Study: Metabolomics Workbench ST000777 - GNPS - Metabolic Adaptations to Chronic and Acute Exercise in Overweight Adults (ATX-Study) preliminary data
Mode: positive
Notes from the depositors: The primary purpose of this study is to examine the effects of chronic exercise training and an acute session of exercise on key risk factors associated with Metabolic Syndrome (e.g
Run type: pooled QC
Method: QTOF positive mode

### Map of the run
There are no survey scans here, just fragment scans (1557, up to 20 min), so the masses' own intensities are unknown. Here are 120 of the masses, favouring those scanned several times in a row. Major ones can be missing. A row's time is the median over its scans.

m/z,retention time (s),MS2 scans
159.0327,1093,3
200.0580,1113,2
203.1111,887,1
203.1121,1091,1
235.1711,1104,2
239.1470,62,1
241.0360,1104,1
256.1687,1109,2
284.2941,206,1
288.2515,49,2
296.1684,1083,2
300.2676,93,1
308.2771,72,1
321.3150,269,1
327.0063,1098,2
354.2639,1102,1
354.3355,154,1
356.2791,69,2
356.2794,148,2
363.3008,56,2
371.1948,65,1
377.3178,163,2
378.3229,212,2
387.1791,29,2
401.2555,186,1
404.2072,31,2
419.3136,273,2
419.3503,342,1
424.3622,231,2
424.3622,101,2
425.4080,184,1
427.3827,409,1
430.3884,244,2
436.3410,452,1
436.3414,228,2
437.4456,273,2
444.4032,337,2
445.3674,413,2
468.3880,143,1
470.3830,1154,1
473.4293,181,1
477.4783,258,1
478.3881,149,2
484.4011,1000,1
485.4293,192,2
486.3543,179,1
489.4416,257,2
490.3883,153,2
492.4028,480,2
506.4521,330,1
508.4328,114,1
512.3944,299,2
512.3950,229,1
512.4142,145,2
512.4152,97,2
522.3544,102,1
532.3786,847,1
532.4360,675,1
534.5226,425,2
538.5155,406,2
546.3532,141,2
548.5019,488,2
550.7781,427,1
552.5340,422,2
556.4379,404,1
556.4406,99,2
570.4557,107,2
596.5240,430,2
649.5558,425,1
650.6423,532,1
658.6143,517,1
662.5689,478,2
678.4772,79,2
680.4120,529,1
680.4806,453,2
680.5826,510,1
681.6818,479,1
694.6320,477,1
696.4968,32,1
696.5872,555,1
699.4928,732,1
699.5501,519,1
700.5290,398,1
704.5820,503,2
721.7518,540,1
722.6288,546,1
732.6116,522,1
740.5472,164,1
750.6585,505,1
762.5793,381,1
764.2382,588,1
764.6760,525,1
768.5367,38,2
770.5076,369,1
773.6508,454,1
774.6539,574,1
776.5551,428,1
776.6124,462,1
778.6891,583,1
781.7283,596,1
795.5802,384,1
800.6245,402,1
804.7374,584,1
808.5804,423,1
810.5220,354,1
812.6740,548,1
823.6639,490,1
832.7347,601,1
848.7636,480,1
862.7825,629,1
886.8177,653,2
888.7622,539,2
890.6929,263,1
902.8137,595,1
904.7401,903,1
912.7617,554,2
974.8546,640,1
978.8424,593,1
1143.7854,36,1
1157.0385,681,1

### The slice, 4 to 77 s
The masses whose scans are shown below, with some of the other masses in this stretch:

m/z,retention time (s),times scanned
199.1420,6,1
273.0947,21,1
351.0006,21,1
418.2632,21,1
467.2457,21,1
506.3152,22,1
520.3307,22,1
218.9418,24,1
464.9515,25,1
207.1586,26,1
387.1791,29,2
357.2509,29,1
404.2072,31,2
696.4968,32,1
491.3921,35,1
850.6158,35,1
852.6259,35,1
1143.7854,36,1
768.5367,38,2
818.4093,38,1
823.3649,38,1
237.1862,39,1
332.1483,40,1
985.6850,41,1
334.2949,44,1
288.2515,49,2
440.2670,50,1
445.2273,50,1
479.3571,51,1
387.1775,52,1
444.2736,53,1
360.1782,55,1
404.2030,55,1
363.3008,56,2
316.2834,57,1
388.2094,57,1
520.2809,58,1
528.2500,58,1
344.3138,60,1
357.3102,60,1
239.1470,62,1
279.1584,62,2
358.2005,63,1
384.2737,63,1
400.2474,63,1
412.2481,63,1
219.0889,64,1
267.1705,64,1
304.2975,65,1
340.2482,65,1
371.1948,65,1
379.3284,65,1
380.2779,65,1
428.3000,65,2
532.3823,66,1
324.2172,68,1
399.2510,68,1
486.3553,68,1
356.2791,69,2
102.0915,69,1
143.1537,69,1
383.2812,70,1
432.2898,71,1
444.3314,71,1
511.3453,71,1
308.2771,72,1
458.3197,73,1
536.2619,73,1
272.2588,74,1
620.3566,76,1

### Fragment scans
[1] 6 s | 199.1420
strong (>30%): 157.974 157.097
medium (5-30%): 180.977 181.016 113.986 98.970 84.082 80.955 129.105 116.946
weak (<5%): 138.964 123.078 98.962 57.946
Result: Losses from the precursor: C3H6 to 157.097.

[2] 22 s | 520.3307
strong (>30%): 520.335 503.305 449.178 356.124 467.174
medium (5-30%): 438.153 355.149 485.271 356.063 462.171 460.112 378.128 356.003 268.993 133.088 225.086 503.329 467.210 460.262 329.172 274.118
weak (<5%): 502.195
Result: Tentative composition C22H50NO12+. A better scan would help confirm this.

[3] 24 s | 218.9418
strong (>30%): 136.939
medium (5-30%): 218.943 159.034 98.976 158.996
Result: Likely inorganic or metal-containing ion. (p = 0.80)

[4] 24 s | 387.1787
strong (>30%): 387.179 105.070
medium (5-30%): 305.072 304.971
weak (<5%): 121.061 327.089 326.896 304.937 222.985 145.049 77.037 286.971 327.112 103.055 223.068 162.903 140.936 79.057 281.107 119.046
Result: [M+H]+ of C22H26O6; best candidate, uncertain: Cc1ccc(C2OC3COC(c4ccc(C)cc4)OC3C(C(O)CO)O2)cc1. (p = 0.67). Likely class: Dioxanes.
Chance of each structure for C22H26O6 [M+H]+: Cc1ccc(C2OC3COC(c4ccc(C)cc4)OC3C(C(O)CO)O2)cc1 0.67; not listed 0.33
Peak assignments: 105.070 = C8H9+; 387.179 = C22H27O6+ precursor

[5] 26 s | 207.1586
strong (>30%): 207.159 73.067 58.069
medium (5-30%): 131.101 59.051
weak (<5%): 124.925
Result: C10H23O4+; most likely C10H22O4 as [M+H]+. No structure assigned.

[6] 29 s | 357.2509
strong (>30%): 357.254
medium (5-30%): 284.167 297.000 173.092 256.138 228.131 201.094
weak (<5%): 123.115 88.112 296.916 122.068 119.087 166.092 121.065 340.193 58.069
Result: Fragments with one fitting formula: 173.092 C7H13N2O3+, 88.112 C5H14N+.

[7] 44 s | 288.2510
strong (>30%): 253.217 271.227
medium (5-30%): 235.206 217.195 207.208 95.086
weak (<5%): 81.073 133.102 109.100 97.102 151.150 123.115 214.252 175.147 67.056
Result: C16H34NO3+; most likely C16H30O3 as [M+NH4]+. No structure assigned. (p = 0.95).
Peak assignments: 95.086 = C7H11+; 109.100 = C8H13+; 217.195 = C16H25+; 235.206 = C16H27O+; 253.217 = C16H29O2+; 271.227 = C16H31O3+

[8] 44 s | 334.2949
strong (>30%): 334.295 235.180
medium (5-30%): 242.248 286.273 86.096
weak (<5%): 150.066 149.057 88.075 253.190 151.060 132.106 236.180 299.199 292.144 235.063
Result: Fragments with one fitting formula: 88.075 C4H10NO+, 86.096 C5H12N+. Often a marker: 86.096 (leucine or isoleucine immonium); isomers are possible.

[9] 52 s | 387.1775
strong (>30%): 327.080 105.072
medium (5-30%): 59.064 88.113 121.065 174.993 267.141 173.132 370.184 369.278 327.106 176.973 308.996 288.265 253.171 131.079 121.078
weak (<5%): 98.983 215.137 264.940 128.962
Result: Fragments with one fitting formula: 173.132 C13H17+, 121.065 C8H9O+, 88.113 C5H14N+.

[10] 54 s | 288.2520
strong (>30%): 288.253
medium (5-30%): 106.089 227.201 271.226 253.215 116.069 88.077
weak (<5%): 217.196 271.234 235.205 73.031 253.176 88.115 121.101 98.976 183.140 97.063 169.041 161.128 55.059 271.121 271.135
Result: Composition C16H34NO3+; not identified further. A better scan would help confirm this.

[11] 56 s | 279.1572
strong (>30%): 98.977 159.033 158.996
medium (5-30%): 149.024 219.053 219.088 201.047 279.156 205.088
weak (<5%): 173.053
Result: Likely calcium adduct ion: CaC10H27N2O4+. (p = 0.73)

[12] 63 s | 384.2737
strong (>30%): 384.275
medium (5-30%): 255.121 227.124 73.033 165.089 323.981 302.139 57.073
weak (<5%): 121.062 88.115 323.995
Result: Tentative composition C21H38NO5+. A better scan would help confirm this.

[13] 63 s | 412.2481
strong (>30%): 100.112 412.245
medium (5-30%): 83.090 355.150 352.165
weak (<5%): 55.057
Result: Fragments with one fitting formula: 100.112 C6H14N+. Tentative formulas, best first: C25H34NO4+, score 0.09.

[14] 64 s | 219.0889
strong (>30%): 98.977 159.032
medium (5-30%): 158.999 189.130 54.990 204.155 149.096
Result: Likely metal adduct ion. (p = 0.71)

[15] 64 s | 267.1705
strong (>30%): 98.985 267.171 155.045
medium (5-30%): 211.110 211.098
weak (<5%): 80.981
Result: Tributyl phosphate, CCCCOP(=O)(OCCCC)OCCCC; C12H27O4P, [M+H]+. No standard was run. (p = 0.91). Likely class: Organic phosphoric acids and derivatives.
Chance of each structure for C12H27O4P [M+H]+: Tributyl phosphate, CCCCOP(=O)(OCCCC)OCCCC 0.91; not listed 0.09
Peak assignments: 98.985 = H4O4P+; 211.110 = C8H20O4P+; 267.171 = C12H28O4P+ precursor

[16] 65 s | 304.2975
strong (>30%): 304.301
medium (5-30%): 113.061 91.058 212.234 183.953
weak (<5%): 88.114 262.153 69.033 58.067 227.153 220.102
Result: Composition C21H38N+; not identified further. A better scan would help confirm this.

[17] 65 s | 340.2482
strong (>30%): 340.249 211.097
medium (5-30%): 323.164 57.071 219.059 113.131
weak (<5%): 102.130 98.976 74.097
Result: Tentative composition C19H34NO4+. A better scan would help confirm this.

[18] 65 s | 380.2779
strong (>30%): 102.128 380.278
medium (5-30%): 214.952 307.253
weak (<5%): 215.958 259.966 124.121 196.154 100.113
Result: Tentative composition C22H38NO4+. (p = 0.73).
Chance of each structure for C22H38NO4 [M]+: CCC(C)(C)C(O)(C(=O)OCC[N+](CC)(CC)CC)c1ccc(OC)cc1 0.22; not listed 0.78
Peak assignments: 102.128 = C6H16N+; 380.278 = C22H38NO4+ precursor

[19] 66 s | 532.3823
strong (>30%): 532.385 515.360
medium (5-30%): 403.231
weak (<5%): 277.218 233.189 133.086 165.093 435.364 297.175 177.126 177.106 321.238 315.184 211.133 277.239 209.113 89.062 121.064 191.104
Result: Tentative composition C28H54NO8+. The call may need more than this one scan. (p = 0.70).
Chance of each structure for C28H50O8 [M+NH4]+: CC(C)(C)CC(C)(C)c1ccc(OCCOCCOCCOCCOCCOCCOCCO)cc1 0.41; not listed 0.59
Peak assignments: 211.133 = C12H19O3+; 277.239 = C15H33O4+; 403.231 = C20H35O8+; 515.360 = C28H51O8+; 532.385 = C28H54NO8+ precursor

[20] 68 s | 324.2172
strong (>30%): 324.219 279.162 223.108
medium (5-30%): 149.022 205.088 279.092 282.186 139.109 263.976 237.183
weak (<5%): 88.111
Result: Losses from the precursor: C2H7N to 279.162. Fragments with one fitting formula: 88.111 C5H14N+.

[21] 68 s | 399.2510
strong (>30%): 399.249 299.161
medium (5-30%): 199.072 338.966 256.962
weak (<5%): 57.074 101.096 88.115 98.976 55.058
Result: Tri(butoxyethyl)phosphate, CCCCOCCOP(=O)(OCCOCCCC)OCCOCCCC; C18H39O7P, [M+H]+. No standard was run.

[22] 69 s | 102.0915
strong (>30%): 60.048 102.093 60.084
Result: Tentative composition C5H12NO+.

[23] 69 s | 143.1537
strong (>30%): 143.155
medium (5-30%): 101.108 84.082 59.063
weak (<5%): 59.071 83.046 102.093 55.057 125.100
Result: C8H19N2+; most likely C8H18N2 as [M+H]+. No structure assigned.

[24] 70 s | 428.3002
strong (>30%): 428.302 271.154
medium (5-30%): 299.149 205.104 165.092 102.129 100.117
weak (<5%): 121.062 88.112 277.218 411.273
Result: Tentative formulas, best first: C23H42NO6+, score 0.64. Under C23H42NO6+: fragment formulas: 299.149 C15H23O6+, 277.218 C18H29O2+, 271.154 C14H23O5+, 165.092 C10H13O2+.

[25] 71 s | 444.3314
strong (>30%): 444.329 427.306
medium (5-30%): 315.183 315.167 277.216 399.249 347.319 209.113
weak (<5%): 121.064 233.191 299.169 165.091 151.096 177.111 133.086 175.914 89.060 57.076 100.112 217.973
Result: [M+NH4]+ of C24H42O6; a weak lead is CC(C)(C)CC(C)(C)c1ccc(OCCOCCOCCOCCOCCO)cc1 or something close to it. (p = 0.52). Likely class: Benzene and substituted derivatives.
Chance of each structure for C24H42O6 [M+NH4]+: CC(C)(C)CC(C)(C)c1ccc(OCCOCCOCCOCCOCCO)cc1 0.42; CCCCCC(C)(C)c1ccc(OCCOCCOCCOCCOCCO)cc1 0.03; not listed 0.55
Peak assignments: 121.064 = C8H9O+; 165.091 = C10H13O2+; 233.191 = C16H25O+; 427.306 = C24H43O6+; 444.329 = C24H46NO6+ precursor

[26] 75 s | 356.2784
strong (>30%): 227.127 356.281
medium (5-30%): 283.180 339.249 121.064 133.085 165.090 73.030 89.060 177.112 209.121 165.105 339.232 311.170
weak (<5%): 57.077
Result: [M+NH4]+ of C20H34O4; a weak lead is CC(C)(C)CC(C)(C)c1ccc(OCCOCCOCCO)cc1 or something close to it. (p = 0.52).
Chance of each structure for C20H34O4 [M+NH4]+: CC(C)(C)CC(C)(C)c1ccc(OCCOCCOCCO)cc1 0.41; not listed 0.59
Peak assignments: 121.064 = C8H9O+; 227.127 = C12H19O4+; 356.281 = C20H38NO4+ precursor

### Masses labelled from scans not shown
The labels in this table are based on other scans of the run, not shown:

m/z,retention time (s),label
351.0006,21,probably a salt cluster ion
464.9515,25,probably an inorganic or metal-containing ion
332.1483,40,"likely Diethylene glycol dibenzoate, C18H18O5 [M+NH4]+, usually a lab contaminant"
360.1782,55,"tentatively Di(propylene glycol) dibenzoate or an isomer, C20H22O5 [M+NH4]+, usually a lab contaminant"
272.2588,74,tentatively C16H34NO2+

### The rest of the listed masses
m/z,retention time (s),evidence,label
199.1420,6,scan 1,no label
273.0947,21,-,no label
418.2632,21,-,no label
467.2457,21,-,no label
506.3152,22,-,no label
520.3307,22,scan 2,tentatively C22H50NO12+
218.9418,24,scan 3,probably an inorganic or metal-containing ion
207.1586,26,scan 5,probably C10H22O4 [M+H]+
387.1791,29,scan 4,"tentatively Cc1ccc(C2OC3COC(c4ccc(C)cc4)OC3C(C(O)CO)O2)cc1, C22H26O6 [M+H]+"
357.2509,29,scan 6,no label
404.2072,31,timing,probably [M+NH4]+ of the molecule that gives 387.1791 (C22H26O6)
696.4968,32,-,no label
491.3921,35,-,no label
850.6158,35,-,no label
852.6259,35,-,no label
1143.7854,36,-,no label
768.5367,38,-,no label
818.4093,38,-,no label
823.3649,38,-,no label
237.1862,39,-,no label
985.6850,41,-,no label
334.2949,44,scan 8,no label
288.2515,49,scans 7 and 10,probably C16H30O3 [M+NH4]+
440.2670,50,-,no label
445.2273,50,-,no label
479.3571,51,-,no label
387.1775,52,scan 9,no label
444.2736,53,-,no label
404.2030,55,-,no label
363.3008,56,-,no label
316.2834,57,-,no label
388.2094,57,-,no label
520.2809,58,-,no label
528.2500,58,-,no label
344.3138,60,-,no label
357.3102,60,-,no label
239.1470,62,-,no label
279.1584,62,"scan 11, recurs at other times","probably a calcium adduct ion (perhaps background, or a peak's tail)"
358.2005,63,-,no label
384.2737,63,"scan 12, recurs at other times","tentatively C21H38NO5+ (perhaps background, or a peak's tail)"
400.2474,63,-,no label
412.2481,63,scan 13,no label
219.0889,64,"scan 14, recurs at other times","probably a metal adduct ion (perhaps background, or a peak's tail)"
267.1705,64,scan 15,"Tributyl phosphate, C12H27O4P [M+H]+, usually a lab contaminant"
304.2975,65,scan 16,probably C21H38N+
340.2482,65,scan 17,tentatively C19H34NO4+
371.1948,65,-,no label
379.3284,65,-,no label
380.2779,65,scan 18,tentatively C22H38NO4+
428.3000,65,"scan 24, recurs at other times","no label (perhaps background, or a peak's tail)"
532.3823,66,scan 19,tentatively C28H54NO8+
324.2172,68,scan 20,no label
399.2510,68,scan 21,"likely Tri(butoxyethyl)phosphate, C18H39O7P [M+H]+, usually a lab contaminant"
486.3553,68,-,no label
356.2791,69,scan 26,"tentatively CC(C)(C)CC(C)(C)c1ccc(OCCOCCOCCO)cc1 or an isomer, C20H34O4 [M+NH4]+, usually a lab contaminant"
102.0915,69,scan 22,tentatively C5H12NO+
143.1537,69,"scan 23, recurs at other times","probably C8H18N2 [M+H]+ (perhaps background, or a peak's tail)"
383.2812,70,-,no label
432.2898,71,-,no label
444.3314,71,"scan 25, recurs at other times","tentatively CC(C)(C)CC(C)(C)c1ccc(OCCOCCOCCOCCOCCO)cc1 or an isomer, C24H42O6 [M+NH4]+, usually a lab contaminant (perhaps background, or a peak's tail)"
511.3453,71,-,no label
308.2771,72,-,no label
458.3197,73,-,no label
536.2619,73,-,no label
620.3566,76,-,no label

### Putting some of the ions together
- At 29 s, 2 masses probably come from one molecule, tentatively Cc1ccc(C2OC3COC(c4ccc(C)cc4)OC3C(C(O)CO)O2)cc1 (C22H26O6): 387.1791 [M+H]+ and 404.2072 [M+NH4]+.